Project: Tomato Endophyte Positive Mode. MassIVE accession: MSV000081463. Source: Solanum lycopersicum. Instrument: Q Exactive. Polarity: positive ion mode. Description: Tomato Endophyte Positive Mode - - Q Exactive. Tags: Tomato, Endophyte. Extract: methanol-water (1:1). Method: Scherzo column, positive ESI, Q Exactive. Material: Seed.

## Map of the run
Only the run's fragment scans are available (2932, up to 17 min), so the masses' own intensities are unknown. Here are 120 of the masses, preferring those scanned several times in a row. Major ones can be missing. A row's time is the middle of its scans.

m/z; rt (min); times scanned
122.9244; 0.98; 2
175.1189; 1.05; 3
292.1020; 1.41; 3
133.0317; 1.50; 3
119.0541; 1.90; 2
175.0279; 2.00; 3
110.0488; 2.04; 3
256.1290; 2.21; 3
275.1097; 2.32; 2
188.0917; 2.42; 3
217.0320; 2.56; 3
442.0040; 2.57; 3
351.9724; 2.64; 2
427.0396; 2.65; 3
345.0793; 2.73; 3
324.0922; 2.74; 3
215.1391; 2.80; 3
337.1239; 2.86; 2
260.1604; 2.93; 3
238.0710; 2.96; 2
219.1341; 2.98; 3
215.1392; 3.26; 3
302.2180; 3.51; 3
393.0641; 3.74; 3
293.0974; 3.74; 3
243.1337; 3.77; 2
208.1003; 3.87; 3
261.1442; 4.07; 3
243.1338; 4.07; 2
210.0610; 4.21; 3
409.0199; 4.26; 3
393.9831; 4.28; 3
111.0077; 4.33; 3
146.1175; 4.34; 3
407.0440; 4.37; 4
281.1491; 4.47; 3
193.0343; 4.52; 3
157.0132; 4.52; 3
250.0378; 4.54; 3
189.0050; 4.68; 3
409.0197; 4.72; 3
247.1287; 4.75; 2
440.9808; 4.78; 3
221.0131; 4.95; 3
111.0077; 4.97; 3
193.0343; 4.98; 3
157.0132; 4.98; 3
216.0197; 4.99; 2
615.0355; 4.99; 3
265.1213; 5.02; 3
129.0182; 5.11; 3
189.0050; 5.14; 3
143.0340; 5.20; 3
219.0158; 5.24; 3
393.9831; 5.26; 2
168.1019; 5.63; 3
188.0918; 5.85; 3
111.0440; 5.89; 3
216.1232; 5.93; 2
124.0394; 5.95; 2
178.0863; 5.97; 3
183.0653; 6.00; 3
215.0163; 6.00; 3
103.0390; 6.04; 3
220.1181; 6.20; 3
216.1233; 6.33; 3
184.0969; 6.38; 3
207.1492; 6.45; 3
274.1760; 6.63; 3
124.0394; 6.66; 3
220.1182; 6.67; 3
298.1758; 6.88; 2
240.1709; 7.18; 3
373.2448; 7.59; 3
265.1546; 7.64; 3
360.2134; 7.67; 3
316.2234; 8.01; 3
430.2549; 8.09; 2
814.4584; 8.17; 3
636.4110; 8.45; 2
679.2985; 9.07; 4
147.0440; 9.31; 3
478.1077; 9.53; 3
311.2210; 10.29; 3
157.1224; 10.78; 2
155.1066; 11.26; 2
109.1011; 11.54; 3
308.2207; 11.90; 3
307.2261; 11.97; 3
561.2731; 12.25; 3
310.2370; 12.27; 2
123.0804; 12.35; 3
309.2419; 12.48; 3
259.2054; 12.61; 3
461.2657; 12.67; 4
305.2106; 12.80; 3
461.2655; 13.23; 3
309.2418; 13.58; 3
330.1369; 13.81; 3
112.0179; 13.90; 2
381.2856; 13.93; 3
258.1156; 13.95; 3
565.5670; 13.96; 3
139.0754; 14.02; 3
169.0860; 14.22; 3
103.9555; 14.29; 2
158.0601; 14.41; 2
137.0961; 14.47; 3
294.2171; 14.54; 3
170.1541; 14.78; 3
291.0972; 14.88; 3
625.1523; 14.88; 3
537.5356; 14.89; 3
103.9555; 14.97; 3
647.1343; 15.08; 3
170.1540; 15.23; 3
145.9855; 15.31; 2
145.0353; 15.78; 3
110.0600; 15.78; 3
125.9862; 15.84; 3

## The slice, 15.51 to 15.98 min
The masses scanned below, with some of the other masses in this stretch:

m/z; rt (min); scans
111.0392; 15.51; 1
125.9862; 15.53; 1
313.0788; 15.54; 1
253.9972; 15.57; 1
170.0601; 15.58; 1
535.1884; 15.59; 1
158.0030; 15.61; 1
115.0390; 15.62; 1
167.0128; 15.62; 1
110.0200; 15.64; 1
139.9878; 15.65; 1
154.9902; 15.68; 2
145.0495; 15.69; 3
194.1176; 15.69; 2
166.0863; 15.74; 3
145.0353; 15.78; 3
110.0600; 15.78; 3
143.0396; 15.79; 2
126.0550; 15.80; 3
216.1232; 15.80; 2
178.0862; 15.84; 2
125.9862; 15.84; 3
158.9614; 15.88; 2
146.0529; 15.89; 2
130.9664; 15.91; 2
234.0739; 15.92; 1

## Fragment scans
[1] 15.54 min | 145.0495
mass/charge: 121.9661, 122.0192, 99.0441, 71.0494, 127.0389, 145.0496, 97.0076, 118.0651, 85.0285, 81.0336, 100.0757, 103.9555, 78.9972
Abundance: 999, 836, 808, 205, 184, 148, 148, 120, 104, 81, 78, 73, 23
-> Losses from the precursor: H2O to 127.0389, CH2O2 to 99.0441, C2H4O2 to 85.0285, C2H2O3 to 71.0494. The ion is C6H9O4+. A better scan would help confirm this. Some main peaks are unassigned, so the spectrum may be mixed.

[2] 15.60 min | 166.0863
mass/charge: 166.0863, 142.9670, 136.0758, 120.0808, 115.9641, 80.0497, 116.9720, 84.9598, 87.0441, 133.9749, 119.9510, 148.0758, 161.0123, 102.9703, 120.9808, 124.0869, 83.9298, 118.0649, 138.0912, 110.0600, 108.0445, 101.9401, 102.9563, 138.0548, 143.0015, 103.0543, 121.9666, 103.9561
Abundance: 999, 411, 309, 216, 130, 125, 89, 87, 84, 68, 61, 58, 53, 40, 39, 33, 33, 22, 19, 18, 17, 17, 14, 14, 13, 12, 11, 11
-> Losses from the precursor: H2O to 148.0758, CH2O to 136.0758, CH2O2 to 120.0808. The ion is C9H12NO2+.

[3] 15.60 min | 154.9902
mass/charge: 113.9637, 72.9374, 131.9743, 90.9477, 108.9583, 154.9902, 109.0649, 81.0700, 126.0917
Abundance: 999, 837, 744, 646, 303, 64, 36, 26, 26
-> Likely inorganic or metal-containing ion.

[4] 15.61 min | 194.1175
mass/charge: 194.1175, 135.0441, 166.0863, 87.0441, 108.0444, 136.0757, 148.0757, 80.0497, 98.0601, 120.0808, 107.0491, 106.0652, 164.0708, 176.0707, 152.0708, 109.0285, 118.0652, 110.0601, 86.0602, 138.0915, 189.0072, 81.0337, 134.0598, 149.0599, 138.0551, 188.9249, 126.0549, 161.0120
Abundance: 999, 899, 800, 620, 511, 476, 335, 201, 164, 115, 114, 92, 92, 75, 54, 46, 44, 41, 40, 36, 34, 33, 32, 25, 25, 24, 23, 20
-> Losses from the precursor: C2H4 to 166.0863, C2H6O to 148.0757, C3H9N to 135.0441. Likely formula C11H15NO2 ([M+H]+, ion C11H16NO2+).
Possible structures (probability): isoproterenol, CC(C)NCC(O)c1ccc(O)c(O)c1 as [M+H-H2O]+, p=5%; 2-phenyl-2-(propylamino)acetic acid, CCCNC(C(=O)O)c1ccccc1 as [M+H]+, p=5%; 2-phenyl-2-(propan-2-ylamino)acetic acid, CC(C)NC(C(=O)O)c1ccccc1 as [M+H]+, p=3%; none of these, p=87%

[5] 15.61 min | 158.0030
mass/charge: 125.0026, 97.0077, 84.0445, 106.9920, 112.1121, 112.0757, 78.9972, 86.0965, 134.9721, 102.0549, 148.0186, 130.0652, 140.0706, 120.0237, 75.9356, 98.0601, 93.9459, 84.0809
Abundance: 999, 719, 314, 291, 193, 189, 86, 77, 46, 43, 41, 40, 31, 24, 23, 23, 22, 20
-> Not annotated.

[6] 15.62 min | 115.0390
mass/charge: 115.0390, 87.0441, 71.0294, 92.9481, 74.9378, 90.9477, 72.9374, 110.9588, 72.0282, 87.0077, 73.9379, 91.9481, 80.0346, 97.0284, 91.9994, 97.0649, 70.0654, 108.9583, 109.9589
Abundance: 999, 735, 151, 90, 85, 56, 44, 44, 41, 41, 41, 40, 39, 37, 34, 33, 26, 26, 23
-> Losses from the precursor: CO to 87.0441. Likely formula C5H6O3 ([M+H]+, ion C5H7O3+).
Possible structures for C5H6O3 [M+H]+ (probability): 4-hydroxy-2,3-dihydropyran-6-one, O=C1C=C(O)CCO1, p=11%; 2,3-dihydro-1,4-dioxepin-5-one, O=C1C=COCCO1, p=6%; CC1=C(O)C(=O)CO1, p=5%; none of these, p=78%

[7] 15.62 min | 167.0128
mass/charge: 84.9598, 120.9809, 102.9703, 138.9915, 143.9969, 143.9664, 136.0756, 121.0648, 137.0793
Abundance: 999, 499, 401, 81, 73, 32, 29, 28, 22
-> Likely inorganic or metal-containing ion.

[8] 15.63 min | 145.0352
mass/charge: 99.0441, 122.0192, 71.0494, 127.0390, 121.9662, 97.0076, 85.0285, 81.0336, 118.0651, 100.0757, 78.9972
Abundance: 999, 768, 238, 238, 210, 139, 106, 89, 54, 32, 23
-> Low-mass fragments fit 99.0441 C5H7O2+, 85.0285 C4H5O2+.

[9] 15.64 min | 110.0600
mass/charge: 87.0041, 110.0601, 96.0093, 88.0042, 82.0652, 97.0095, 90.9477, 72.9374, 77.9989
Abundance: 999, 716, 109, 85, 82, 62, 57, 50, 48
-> The ion is C6H8NO+. A better scan would help confirm this. Some main peaks are unassigned, so the spectrum may be mixed.

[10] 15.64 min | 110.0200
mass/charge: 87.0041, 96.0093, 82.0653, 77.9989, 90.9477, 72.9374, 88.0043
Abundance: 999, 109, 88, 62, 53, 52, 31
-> Likely inorganic or metal-containing ion.

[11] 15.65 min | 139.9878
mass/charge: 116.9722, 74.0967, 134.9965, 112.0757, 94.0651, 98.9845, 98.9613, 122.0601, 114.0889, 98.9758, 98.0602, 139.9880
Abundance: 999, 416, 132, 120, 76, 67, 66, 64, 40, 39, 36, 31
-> Likely inorganic or metal-containing ion.

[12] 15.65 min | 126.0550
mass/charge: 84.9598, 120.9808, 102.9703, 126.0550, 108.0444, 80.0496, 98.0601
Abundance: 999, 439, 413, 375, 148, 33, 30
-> Losses from the precursor: H2O to 108.0444. Likely formula C6H7NO2 ([M+H]+, ion C6H8NO2+). Some main peaks are unassigned, so the spectrum may be mixed.

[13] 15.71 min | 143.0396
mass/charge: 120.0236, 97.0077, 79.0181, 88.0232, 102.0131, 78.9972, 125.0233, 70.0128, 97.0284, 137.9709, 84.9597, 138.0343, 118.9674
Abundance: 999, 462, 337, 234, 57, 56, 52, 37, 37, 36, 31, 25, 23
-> Unknown.

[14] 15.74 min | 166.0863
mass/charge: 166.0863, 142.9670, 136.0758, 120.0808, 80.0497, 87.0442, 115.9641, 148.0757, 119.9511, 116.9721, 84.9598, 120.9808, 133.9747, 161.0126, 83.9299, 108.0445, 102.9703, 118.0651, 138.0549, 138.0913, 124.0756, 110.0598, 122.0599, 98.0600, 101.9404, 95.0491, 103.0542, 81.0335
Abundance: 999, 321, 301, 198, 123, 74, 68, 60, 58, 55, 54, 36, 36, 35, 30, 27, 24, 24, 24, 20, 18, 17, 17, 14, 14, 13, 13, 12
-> Losses from the precursor: H2O to 148.0757, CH2O to 136.0758, CH2O2 to 120.0808. The ion is C9H12NO2+.

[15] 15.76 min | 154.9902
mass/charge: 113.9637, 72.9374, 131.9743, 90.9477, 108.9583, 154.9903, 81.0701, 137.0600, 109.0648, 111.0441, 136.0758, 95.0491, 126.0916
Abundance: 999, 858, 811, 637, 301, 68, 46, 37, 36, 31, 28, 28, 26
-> Likely inorganic or metal-containing ion.

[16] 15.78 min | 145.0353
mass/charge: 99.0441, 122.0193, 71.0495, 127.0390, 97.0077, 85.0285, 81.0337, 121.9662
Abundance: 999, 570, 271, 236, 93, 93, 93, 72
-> Low-mass fragments fit 99.0441 C5H7O2+, 85.0285 C4H5O2+, 71.0495 C4H7O+.

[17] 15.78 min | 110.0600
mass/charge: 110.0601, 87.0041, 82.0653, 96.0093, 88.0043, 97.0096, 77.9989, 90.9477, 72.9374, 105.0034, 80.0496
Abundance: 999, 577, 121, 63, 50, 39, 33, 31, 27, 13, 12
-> Losses from the precursor: CO to 82.0653. The ion is C6H8NO+. A better scan would help confirm this.

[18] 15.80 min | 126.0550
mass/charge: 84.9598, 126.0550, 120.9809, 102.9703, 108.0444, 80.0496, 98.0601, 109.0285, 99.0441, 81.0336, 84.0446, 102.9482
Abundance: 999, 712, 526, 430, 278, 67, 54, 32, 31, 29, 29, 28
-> Losses from the precursor: H2O to 108.0444. Likely formula C6H7NO2 ([M+H]+, ion C6H8NO2+). Some main peaks are unassigned, so the spectrum may be mixed.

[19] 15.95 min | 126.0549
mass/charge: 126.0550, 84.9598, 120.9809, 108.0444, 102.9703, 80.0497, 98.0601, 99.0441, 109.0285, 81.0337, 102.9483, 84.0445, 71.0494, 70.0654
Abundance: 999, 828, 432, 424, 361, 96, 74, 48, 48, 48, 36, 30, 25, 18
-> Losses from the precursor: H2O to 108.0444, CH2O2 to 80.0497. Likely formula C6H7NO2 ([M+H]+, ion C6H8NO2+). Some main peaks are unassigned, so the spectrum may be mixed.

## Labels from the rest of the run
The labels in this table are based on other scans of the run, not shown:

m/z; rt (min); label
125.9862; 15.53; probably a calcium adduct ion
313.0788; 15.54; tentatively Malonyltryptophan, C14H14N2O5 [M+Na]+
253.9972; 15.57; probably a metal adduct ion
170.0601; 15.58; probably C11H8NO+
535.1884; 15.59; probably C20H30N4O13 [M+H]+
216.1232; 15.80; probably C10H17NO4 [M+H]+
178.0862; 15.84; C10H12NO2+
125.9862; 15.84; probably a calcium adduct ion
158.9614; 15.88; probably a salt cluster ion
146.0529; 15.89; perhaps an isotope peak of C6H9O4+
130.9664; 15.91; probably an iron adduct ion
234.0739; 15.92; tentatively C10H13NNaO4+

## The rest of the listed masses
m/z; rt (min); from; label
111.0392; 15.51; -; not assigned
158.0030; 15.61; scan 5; not assigned
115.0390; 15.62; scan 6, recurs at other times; probably C5H6O3 [M+H]+ (perhaps background, or a peak's tail)
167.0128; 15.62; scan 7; probably an inorganic or metal-containing ion
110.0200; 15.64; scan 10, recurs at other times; probably an inorganic or metal-containing ion (perhaps background, or a peak's tail)
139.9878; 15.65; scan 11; probably an inorganic or metal-containing ion
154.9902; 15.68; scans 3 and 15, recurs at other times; probably an inorganic or metal-containing ion (perhaps background, or a peak's tail)
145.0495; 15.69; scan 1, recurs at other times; probably C6H9O4+ (the spectrum may be mixed) (perhaps background, or a peak's tail)
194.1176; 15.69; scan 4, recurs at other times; probably C11H15NO2 [M+H]+ (perhaps background, or a peak's tail)
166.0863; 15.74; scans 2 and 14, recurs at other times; probably C9H12NO2+ (perhaps background, or a peak's tail)
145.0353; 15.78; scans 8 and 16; not assigned
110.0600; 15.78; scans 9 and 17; probably C6H8NO+ (the spectrum may be mixed)
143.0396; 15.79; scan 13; not assigned
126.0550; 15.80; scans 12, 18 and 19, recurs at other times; probably C6H7NO2 [M+H]+ (the spectrum may be mixed) (perhaps background, or a peak's tail)